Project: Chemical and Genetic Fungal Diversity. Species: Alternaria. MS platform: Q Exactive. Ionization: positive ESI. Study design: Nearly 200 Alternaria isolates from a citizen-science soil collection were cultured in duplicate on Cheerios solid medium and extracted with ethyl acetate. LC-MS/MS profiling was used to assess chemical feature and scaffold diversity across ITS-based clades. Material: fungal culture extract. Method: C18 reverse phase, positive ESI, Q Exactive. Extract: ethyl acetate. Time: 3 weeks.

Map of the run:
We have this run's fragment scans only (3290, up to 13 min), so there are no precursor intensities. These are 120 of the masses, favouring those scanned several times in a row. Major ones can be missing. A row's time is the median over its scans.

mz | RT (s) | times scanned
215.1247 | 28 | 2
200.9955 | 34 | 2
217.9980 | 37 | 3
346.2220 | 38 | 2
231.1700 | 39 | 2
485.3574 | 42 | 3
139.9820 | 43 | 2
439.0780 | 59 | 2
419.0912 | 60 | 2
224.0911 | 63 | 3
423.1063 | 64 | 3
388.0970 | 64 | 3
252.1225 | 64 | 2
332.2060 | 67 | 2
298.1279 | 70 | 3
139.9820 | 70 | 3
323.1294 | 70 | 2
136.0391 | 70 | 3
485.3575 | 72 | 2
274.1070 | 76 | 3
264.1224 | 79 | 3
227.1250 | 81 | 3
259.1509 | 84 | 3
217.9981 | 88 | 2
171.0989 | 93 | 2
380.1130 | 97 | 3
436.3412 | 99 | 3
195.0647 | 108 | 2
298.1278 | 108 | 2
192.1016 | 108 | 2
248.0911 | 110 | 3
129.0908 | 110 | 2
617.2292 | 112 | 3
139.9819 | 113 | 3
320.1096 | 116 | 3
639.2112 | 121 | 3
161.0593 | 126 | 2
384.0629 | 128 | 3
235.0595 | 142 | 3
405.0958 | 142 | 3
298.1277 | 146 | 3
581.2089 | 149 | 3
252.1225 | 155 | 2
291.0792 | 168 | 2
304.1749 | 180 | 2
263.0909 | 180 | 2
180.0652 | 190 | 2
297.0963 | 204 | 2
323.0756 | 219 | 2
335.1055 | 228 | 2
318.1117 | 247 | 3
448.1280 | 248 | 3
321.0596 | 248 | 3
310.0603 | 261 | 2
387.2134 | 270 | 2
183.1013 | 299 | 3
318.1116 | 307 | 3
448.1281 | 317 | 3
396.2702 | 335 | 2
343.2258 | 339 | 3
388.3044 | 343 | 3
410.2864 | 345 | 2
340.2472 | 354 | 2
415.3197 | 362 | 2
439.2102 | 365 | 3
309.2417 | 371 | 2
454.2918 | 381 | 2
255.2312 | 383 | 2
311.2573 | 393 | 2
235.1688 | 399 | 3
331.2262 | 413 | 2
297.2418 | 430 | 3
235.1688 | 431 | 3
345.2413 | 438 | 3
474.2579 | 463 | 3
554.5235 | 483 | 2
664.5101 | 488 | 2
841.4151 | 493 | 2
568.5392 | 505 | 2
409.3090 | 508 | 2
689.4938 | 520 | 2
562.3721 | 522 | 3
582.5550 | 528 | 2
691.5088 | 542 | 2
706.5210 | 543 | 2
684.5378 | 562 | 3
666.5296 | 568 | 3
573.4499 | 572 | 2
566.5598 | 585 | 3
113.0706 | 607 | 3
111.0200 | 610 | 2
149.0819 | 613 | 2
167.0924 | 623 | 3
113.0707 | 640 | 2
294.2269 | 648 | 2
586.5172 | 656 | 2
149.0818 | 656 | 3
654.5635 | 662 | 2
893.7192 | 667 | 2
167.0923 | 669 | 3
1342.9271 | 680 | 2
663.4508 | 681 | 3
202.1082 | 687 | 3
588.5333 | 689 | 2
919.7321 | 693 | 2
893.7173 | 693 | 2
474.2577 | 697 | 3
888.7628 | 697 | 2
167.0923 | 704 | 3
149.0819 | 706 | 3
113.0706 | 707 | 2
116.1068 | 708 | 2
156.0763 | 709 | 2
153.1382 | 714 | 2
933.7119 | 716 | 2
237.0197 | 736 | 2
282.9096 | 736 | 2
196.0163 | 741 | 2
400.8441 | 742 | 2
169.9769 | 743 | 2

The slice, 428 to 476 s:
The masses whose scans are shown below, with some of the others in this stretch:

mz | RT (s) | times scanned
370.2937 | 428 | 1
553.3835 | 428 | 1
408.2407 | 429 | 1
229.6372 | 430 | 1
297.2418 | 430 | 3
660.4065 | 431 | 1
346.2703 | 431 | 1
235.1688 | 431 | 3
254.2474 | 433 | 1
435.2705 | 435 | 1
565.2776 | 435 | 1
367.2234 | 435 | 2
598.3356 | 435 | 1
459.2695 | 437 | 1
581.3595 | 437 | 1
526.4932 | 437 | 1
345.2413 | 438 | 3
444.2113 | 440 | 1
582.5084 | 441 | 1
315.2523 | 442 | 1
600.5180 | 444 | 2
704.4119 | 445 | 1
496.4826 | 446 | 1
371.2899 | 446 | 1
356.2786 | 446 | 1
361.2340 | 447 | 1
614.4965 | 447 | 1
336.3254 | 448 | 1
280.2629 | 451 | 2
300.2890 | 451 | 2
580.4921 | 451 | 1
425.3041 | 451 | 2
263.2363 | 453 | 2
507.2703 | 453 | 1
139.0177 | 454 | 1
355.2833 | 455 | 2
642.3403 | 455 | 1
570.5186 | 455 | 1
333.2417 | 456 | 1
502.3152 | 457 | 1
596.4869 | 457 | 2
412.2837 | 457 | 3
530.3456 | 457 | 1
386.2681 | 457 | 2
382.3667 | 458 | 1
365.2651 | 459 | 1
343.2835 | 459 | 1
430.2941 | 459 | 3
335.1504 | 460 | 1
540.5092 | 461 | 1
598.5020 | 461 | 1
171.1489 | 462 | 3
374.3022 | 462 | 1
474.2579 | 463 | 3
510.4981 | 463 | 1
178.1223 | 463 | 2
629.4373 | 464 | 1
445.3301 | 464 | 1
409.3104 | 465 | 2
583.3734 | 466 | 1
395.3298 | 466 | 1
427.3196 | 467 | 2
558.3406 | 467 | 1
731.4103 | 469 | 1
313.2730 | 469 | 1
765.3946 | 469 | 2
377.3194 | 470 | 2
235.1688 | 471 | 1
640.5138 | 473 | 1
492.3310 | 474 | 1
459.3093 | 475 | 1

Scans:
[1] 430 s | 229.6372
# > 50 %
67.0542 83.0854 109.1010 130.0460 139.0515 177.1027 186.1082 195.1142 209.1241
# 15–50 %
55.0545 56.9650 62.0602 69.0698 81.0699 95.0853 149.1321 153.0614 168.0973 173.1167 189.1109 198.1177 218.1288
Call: Unassigned.

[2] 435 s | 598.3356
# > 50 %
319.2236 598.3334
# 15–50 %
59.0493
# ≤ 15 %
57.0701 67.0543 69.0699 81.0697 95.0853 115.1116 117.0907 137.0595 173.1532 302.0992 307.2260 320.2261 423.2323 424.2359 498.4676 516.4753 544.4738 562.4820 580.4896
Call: By mass alone: 137.0595 C8H9O2+, 81.0697 C6H9+, 59.0493 C3H7O+.

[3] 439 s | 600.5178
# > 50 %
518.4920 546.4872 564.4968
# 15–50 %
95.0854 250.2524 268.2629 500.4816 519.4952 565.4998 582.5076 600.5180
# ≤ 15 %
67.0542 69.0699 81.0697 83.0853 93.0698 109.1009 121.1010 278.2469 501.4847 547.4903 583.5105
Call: Likely formula C35H69NO6 ([M+H]+, ion C35H70NO6+).
Assigned peaks: 600.5180 C35H70NO6+ precursor | 582.5076 C35H68NO5+ loss of H2O | 564.4968 C35H66NO4+ loss of 2 H2O | 546.4872 C35H64NO3+ loss of 3 H2O | 518.4920 C34H64NO2+ | 500.4816 C34H62NO+ | 278.2469 C18H32NO+ | 268.2629 C17H34NO+ | 250.2524 C17H32N+ | 109.1009 C8H13+ | 95.0854 C7H11+ | 93.0698 C7H9+ | 83.0853 C6H11+ | 81.0697 C6H9+ | 69.0699 C5H9+ | 67.0542 C5H7+

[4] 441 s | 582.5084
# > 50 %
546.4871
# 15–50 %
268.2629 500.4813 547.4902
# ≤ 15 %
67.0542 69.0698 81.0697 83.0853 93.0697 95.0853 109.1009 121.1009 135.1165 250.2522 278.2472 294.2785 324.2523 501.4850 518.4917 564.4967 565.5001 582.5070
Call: Elutes with scan 3, and together they fit one molecule, C35H69NO6, as [M+H]+ there and [M+H-H2O]+ here. The ion is then C35H68NO5+.
Assigned peaks: 582.5070 C35H68NO5+ precursor | 564.4967 C35H66NO4+ loss of H2O | 546.4871 C35H64NO3+ loss of 2 H2O | 518.4917 C34H64NO2+ loss of CH2O2 + H2O | 500.4813 C34H62NO+ | 324.2523 C19H34NO3+ | 278.2472 C18H32NO+ | 268.2629 C17H34NO+ | 250.2522 C17H32N+ | 95.0853 C7H11+ | 81.0697 C6H9+

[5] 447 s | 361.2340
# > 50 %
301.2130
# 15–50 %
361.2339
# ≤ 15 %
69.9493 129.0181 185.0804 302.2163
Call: Likely formula C20H34O4 ([M+Na]+, ion C20H34NaO4+).
Assigned peaks: 361.2339 C20H34NaO4+ precursor | 301.2130 C18H30NaO2+ loss of C2H4O2 | 129.0181 C5H5O4+

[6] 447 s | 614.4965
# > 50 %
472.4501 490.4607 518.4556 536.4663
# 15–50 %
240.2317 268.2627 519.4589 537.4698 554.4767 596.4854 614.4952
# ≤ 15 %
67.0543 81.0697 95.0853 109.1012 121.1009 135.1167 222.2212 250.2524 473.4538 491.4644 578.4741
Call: Ion formula probably C35H68NO7+. Another ion of the same compound would help confirm this.
Assigned peaks: 614.4952 C35H68NO7+ precursor | 596.4854 C35H66NO6+ loss of H2O | 554.4767 C33H64NO5+ loss of C2H4O2 | 536.4663 C33H62NO4+ loss of C2H6O3 | 518.4556 C33H60NO3+ | 490.4607 C32H60NO2+ | 472.4501 C32H58NO+ | 268.2627 C17H34NO+ | 250.2524 C17H32N+ | 240.2317 C15H30NO+ | 222.2212 C15H28N+ | 135.1167 C10H15+ | 109.1012 C8H13+ | 95.0853 C7H11+ | 81.0697 C6H9+ | 67.0543 C5H7+

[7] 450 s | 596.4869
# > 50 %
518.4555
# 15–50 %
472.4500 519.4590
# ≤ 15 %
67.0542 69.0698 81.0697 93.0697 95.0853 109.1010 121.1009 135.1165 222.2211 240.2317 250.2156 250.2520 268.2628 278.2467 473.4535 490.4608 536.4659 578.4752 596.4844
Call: The ion is C35H66NO6+.
Assigned peaks: 596.4844 C35H66NO6+ precursor | 578.4752 C35H64NO5+ loss of H2O | 536.4659 C33H62NO4+ loss of C2H4O2 | 518.4555 C33H60NO3+ loss of C2H6O3 | 490.4608 C32H60NO2+ | 472.4500 C32H58NO+ | 268.2628 C17H34NO+ | 240.2317 C15H30NO+ | 95.0853 C7H11+ | 81.0697 C6H9+

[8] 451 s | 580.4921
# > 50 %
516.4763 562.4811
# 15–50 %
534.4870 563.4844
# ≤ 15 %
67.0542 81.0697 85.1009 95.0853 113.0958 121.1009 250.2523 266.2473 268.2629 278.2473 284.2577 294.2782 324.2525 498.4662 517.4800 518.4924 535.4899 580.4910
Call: The ion is C35H66NO5+.
Assigned peaks: 580.4910 C35H66NO5+ precursor | 562.4811 C35H64NO4+ loss of H2O | 534.4870 C34H64NO3+ loss of CH2O2 | 518.4924 C34H64NO2+ loss of CH2O3 | 516.4763 C34H62NO2+ loss of CH2O2 + H2O | 294.2782 C19H36NO+ | 284.2577 C17H34NO2+ | 278.2473 C18H32NO+ | 268.2629 C17H34NO+ | 266.2473 C17H32NO+ | 250.2523 C17H32N+ | 113.0958 C7H13O+ | 95.0853 C7H11+ | 85.1009 C6H13+ | 81.0697 C6H9+

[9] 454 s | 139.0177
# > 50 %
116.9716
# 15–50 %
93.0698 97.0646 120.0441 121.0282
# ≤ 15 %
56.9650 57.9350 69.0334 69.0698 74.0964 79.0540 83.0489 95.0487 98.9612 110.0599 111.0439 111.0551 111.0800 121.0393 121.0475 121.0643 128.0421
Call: Unknown.

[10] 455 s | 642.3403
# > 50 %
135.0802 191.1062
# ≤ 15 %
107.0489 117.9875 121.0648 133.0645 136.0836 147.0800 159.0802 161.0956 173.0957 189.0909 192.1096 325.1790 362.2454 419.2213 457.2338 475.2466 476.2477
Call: [M+NH4]+ of C39H44O7, probably CC(C)(c1ccc(OCC(O)COc2ccc(C(C)(C)c3ccc(OCC4CO4)cc3)cc2)cc1)c1ccc(OCC2CO2)cc1.
Candidates for C39H44O7 [M+NH4]+, with the chance of each: 0.70 CC(C)(c1ccc(OCC(O)COc2ccc(C(C)(C)c3ccc(OCC4CO4)cc3)cc2)cc1)c1ccc(OCC2CO2)cc1 | 0.30 other
Assigned peaks: 475.2466 C30H35O5+ | 325.1790 C21H25O3+ | 191.1062 C12H15O2+ from *C(C)(C)c1ccc(OCC2CO2)cc1 | 173.0957 C12H13O+ | 161.0956 C11H13O+ | 147.0800 C10H11O+ | 135.0802 C9H11O+ | 133.0645 C9H9O+ | 107.0489 C7H7O+

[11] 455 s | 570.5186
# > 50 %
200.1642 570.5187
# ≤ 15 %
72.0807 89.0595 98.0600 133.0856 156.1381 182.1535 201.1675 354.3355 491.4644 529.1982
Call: Ranked ion formulas (unconfirmed): C33H68N3O4+ 0.14.

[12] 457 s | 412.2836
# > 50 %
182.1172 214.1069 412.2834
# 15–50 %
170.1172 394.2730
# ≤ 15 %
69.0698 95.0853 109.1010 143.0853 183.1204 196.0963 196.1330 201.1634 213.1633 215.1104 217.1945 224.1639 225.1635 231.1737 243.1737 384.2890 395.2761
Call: The ion is C26H38NO3+.
Assigned peaks: 412.2834 C26H38NO3+ precursor | 394.2730 C26H36NO2+ loss of H2O | 384.2890 C25H38NO2+ loss of CO | 243.1737 C17H23O+ | 231.1737 C16H23O+ | 225.1635 C17H21+ | 224.1639 C13H22NO2+ | 217.1945 C16H25+ | 213.1633 C16H21+ | 201.1634 C15H21+ | 196.1330 C11H18NO2+ | 196.0963 C10H14NO3+ | 182.1172 C10H16NO2+ | 170.1172 C9H16NO2+ | 143.0853 C11H11+ | 109.1010 C8H13+ | 95.0853 C7H11+ | 69.0698 C5H9+

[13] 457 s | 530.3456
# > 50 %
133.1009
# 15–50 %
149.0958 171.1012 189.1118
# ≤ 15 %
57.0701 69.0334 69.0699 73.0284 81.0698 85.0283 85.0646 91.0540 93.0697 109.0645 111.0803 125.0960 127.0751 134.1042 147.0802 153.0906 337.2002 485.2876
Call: Likely formula C31H44O6 ([M+NH4]+, ion C31H48NO6+).
Assigned peaks: 485.2876 C29H41O6+ loss of C2H7N | 189.1118 C9H17O4+ | 171.1012 C9H15O3+ | 153.0906 C9H13O2+ | 149.0958 C10H13O+ | 133.1009 C10H13+ | 127.0751 C7H11O2+ | 111.0803 C7H11O+ | 91.0540 C7H7+ | 85.0646 C5H9O+ | 57.0701 C4H9+

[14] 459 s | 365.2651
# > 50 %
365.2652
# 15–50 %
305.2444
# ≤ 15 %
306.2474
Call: Likely formula C20H38O4 ([M+Na]+, ion C20H38NaO4+). Another ion of the same compound would help confirm this.
Assigned peaks: 365.2652 C20H38NaO4+ precursor | 305.2444 C18H34NaO2+ loss of C2H4O2

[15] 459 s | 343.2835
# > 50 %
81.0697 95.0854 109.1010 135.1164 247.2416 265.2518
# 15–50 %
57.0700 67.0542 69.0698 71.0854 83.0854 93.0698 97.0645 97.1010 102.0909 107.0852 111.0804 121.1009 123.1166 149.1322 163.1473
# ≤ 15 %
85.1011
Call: Elutes with scan 14, and the two masses fit one molecule, C20H38O4, as [M+Na]+ there and [M+H]+ here. The ion is then C20H39O4+.
Assigned peaks: 265.2518 C18H33O+ loss of C2H6O3 | 247.2416 C18H31+ | 163.1473 C12H19+ | 149.1322 C11H17+ | 135.1164 C10H15+ | 123.1166 C9H15+ | 111.0804 C7H11O+ | 109.1010 C8H13+ | 107.0852 C8H11+ | 97.1010 C7H13+ | 97.0645 C6H9O+ | 95.0854 C7H11+ | 93.0698 C7H9+ | 85.1011 C6H13+ | 83.0854 C6H11+ | 81.0697 C6H9+ | 71.0854 C5H11+ | 69.0698 C5H9+ | 67.0542 C5H7+ | 57.0700 C4H9+

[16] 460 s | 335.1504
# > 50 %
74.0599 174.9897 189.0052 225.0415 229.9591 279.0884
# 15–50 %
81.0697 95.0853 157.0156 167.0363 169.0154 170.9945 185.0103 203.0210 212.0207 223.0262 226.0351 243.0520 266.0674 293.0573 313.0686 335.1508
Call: Neutral losses: C4H8 to 279.0884. By mass alone: 95.0853 C7H11+, 81.0697 C6H9+, 74.0599 C3H8NO+.

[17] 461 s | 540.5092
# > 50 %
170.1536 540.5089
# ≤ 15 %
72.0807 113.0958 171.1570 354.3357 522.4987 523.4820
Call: Ion formula probably C32H66N3O3+.
Assigned peaks: 540.5089 C32H66N3O3+ precursor | 354.3357 C22H44NO2+ | 170.1536 C10H20NO+ | 113.0958 C7H13O+

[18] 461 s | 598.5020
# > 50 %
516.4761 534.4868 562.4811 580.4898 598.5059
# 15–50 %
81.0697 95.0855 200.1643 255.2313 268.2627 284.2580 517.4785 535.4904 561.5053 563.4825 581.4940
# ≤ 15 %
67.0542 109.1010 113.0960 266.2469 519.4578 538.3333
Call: The ion is C35H68NO6+.
Assigned peaks: 598.5059 C35H68NO6+ precursor | 562.4811 C35H64NO4+ loss of 2 H2O | 534.4868 C34H64NO3+ loss of CH2O2 + H2O | 516.4761 C34H62NO2+ | 284.2580 C17H34NO2+ | 268.2627 C17H34NO+ | 266.2469 C17H32NO+ | 255.2313 C16H31O2+ | 200.1643 C11H22NO2+ | 113.0960 C7H13O+ | 109.1010 C8H13+ | 95.0855 C7H11+ | 81.0697 C6H9+ | 67.0542 C5H7+

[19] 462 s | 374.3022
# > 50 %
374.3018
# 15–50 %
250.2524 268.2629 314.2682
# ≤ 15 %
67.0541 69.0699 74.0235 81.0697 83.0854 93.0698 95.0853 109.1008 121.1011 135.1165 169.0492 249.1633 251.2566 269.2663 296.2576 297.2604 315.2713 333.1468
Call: The ion is C22H41NNaO2+. Another ion of the same compound would help confirm this.
Assigned peaks: 374.3018 C22H41NNaO2+ precursor | 296.2576 C18H34NO2+ loss of C4H7Na | 268.2629 C17H34NO+ | 250.2524 C17H32N+ | 135.1165 C10H15+ | 109.1008 C8H13+ | 95.0853 C7H11+ | 93.0698 C7H9+ | 83.0854 C6H11+ | 81.0697 C6H9+ | 74.0235 C2H4NO2+ | 69.0699 C5H9+ | 67.0541 C5H7+

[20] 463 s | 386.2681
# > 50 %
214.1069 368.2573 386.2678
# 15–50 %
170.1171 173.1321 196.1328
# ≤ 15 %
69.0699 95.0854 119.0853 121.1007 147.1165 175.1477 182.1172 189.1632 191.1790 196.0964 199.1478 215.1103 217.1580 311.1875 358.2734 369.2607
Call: Likely formula C24H35NO3 ([M+H]+, ion C24H36NO3+).
Assigned peaks: 386.2678 C24H36NO3+ precursor | 368.2573 C24H34NO2+ loss of H2O | 358.2734 C23H36NO2+ loss of CO | 217.1580 C15H21O+ | 199.1478 C15H19+ | 196.1328 C11H18NO2+ | 196.0964 C10H14NO3+ | 191.1790 C14H23+ | 189.1632 C14H21+ | 182.1172 C10H16NO2+ | 175.1477 C13H19+ | 173.1321 C13H17+ | 170.1171 C9H16NO2+ | 119.0853 C9H11+ | 95.0854 C7H11+

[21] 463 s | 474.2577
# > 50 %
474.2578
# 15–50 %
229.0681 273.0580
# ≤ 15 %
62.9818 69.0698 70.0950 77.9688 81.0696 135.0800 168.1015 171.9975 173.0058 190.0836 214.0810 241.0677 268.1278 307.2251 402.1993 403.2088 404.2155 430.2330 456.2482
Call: Ion formula probably C21H42NNaO7P+. The call may need more than this one scan.

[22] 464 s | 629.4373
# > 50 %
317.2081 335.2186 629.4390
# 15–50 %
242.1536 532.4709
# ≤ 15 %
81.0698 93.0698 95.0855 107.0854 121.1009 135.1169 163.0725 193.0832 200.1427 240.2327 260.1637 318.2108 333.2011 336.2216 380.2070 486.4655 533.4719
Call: Ion formula probably C36H62NaO7+.
Assigned peaks: 629.4390 C36H62NaO7+ precursor | 335.2186 C18H32NaO4+ | 317.2081 C18H30NaO3+ | 193.0832 C9H14NaO3+ | 163.0725 C8H12NaO2+ | 135.1169 C10H15+ | 107.0854 C8H11+ | 95.0855 C7H11+ | 93.0698 C7H9+ | 81.0698 C6H9+

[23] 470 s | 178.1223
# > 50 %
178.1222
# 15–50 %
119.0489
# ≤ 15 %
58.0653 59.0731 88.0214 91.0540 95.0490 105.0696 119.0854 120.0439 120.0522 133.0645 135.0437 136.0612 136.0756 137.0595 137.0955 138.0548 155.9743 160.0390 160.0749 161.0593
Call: The ion is C11H16NO+.
Candidates for C11H16NO [M]+, with the chance of each: 0.25 (2-formylphenyl)methyl-trimethylazanium, C[N+](C)(C)Cc1ccccc1C=O | 0.04 trimethyl(phenacyl)azanium, C[N+](C)(C)CC(=O)c1ccccc1 | 0.03 (3-formylphenyl)methyl-trimethylazanium, C[N+](C)(C)Cc1cccc(C=O)c1 | 0.68 other
Assigned peaks: 178.1222 C11H16NO+ precursor | 137.0955 C9H13O+ loss of C2H3N | 136.0756 C8H10NO+ loss of C3H6 | 133.0645 C9H9O+ loss of C2H7N | 120.0439 C7H6NO+ loss of C4H10 | 119.0489 C8H7O+ loss of C3H9N | 105.0696 C8H9+ loss of C3H7NO | 95.0490 C6H7O+ loss of C5H9N | 91.0540 C7H7+ loss of C4H9NO | 58.0653 C3H8N+

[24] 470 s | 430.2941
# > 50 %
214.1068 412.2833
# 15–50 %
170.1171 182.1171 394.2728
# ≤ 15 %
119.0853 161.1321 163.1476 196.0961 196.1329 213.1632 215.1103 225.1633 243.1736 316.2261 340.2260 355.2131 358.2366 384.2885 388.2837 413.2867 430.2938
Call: C26H39NO4, [M+H]+, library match (level 2). SMILES CCC(C)c1c(O)c(C(=O)C2C3C(C)CC(C)CC3C=CC2C2(C)OC2C)c(O)n1C.
Assigned peaks: 430.2938 C26H40NO4+ precursor | 412.2833 C26H38NO3+ loss of H2O | 394.2728 C26H36NO2+ loss of 2 H2O | 388.2837 C24H38NO3+ loss of C2H2O | 384.2885 C25H38NO2+ loss of CH2O2 | 358.2366 C22H32NO3+ from *C1C=CC2CC(C)CC(C)C2C1C(=O)c1c(O)c(C(C)CC)n(C)c1O | 340.2260 C22H30NO2+ loss of C4H10O2 | 316.2261 C20H30NO2+ | 243.1736 C17H23O+ | 225.1633 C17H21+ | 214.1068 C10H16NO4+ | 213.1632 C16H21+ | 196.1329 C11H18NO2+ | 196.0961 C10H14NO3+ from *C(=O)c1c(O)c(C(C)CC)n(C)c1O | 182.1171 C10H16NO2+ | 170.1171 C9H16NO2+ from *c1c(O)c(C(C)CC)n(C)c1O | 163.1476 C12H19+ | 161.1321 C12H17+ | 119.0853 C9H11+

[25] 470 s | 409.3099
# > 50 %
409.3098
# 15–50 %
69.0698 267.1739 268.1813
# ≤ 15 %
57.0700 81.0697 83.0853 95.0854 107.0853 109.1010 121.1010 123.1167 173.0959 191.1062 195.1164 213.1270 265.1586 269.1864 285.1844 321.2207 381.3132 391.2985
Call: Ion formula probably C28H41O2+.
Assigned peaks: 409.3098 C28H41O2+ precursor | 391.2985 C28H39O+ loss of H2O | 381.3132 C27H41O+ loss of CO | 321.2207 C23H29O+ loss of C5H12O | 285.1844 C19H25O2+ | 268.1813 C19H24O+• | 267.1739 C19H23O+ | 265.1586 C19H21O+ | 213.1270 C15H17O+ | 195.1164 C15H15+ | 191.1062 C12H15O2+ | 173.0959 C12H13O+ | 123.1167 C9H15+ | 109.1010 C8H13+ | 107.0853 C8H11+ | 95.0854 C7H11+ | 83.0853 C6H11+ | 81.0697 C6H9+ | 69.0698 C5H9+ | 57.0700 C4H9+

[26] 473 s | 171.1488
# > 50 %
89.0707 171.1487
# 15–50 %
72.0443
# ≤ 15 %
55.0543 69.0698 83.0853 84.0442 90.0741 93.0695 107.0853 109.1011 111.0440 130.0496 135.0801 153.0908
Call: Likely formula C9H18N2O ([M+H]+, ion C9H19N2O+).
Candidates for C9H18N2O [M+H]+, with the chance of each: 0.14 3-Cyclohexyl-1,1-dimethylurea, CN(C)C(=O)NC1CCCCC1 | 0.86 other
Assigned peaks: 171.1487 C9H19N2O+ precursor | 89.0707 C3H9N2O+ loss of C6H10 | 84.0442 C4H6NO+ loss of C5H13N | 83.0853 C6H11+ loss of C3H8N2O | 72.0443 C3H6NO+ loss of C6H13N

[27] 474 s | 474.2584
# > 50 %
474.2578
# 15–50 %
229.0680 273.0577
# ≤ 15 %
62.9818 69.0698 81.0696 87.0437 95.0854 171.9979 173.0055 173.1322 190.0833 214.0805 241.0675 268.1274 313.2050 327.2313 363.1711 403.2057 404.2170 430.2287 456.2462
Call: Ion formula probably C21H42NNaO7P+. The call may need more than this one scan.

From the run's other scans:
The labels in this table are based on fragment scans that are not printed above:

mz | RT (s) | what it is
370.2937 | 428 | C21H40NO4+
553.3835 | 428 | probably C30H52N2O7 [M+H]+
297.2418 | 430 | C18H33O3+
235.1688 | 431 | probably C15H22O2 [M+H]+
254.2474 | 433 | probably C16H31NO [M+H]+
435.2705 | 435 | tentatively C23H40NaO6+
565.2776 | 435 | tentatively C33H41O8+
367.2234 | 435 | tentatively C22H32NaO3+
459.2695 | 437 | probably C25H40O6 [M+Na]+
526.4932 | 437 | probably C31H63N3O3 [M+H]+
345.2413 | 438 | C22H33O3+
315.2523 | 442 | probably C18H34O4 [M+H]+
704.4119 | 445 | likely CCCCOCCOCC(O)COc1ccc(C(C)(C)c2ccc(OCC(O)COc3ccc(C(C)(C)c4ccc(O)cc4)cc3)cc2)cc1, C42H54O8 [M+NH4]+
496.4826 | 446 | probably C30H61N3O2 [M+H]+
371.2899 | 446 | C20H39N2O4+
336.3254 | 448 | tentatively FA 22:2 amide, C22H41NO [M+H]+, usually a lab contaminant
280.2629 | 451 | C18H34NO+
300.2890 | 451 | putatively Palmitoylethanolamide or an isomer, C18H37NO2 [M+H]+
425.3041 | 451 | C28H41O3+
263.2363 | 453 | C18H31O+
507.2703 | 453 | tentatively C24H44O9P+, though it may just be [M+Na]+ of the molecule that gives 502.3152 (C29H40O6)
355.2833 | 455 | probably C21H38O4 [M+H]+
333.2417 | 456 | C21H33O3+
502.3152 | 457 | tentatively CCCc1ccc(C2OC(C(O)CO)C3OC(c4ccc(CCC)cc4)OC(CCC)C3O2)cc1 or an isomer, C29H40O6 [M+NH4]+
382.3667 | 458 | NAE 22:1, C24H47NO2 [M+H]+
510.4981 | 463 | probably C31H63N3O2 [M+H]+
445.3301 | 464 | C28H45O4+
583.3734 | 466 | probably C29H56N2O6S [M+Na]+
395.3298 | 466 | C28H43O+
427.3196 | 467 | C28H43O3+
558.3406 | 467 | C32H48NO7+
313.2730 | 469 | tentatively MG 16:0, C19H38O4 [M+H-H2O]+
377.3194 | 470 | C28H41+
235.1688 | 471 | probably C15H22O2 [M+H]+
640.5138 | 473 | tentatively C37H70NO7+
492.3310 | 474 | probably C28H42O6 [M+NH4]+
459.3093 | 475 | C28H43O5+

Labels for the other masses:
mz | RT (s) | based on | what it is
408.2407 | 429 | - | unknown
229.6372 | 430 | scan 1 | unknown
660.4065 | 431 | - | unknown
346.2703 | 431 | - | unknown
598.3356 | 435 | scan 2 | unknown
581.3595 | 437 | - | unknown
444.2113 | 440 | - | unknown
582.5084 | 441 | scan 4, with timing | probably [M+H-H2O]+ of the molecule that gives 600.5180 (C35H69NO6)
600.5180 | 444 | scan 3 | probably C35H69NO6 [M+H]+
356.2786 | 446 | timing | probably [M+NH4]+ of the molecule that gives 361.2340 (C20H34O4)
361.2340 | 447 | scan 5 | probably C20H34O4 [M+Na]+
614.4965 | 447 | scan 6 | tentatively C35H68NO7+
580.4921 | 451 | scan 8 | C35H66NO5+
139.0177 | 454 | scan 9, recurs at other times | unknown (perhaps background, or a peak's tail)
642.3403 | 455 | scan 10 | likely CC(C)(c1ccc(OCC(O)COc2ccc(C(C)(C)c3ccc(OCC4CO4)cc3)cc2)cc1)c1ccc(OCC2CO2)cc1, C39H44O7 [M+NH4]+, usually a lab contaminant
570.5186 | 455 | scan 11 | unknown
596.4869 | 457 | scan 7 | C35H66NO6+
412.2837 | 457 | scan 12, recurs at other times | C26H38NO3+ (perhaps background, or a peak's tail)
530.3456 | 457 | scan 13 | probably C31H44O6 [M+NH4]+
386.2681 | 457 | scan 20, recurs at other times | probably C24H35NO3 [M+H]+ (perhaps background, or a peak's tail)
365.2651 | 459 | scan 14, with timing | probably [M+Na]+ of the molecule that gives 343.2835 (C20H38O4)
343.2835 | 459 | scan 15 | probably C20H38O4 [M+H]+
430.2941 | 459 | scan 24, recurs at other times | putatively CCC(C)c1c(O)c(C(=O)C2C3C(C)CC(C)CC3C=CC2C2(C)OC2C)c(O)n1C, C26H39NO4 [M+H]+ (perhaps background, or a peak's tail)
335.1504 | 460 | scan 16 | unknown
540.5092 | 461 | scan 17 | tentatively C32H66N3O3+
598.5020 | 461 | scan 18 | C35H68NO6+
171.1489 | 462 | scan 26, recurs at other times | probably C9H18N2O [M+H]+ (perhaps background, or a peak's tail)
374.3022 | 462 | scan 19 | probably C22H41NNaO2+
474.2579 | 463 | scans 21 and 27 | tentatively C21H42NNaO7P+
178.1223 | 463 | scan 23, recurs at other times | C11H16NO+ (perhaps background, or a peak's tail)
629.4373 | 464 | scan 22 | tentatively C36H62NaO7+
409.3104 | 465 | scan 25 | tentatively C28H41O2+
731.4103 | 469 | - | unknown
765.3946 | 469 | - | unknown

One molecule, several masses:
- At 444 s, 2 masses probably come from one molecule, C35H69NO6: 600.5180 [M+H]+ and 582.5084 [M+H-H2O]+.
- At 447 s, 2 masses probably come from one molecule, C20H34O4: 361.2340 [M+Na]+ and 356.2786 [M+NH4]+.
- At 459 s, 2 masses probably come from one molecule, C20H38O4: 343.2835 [M+H]+ and 365.2651 [M+Na]+.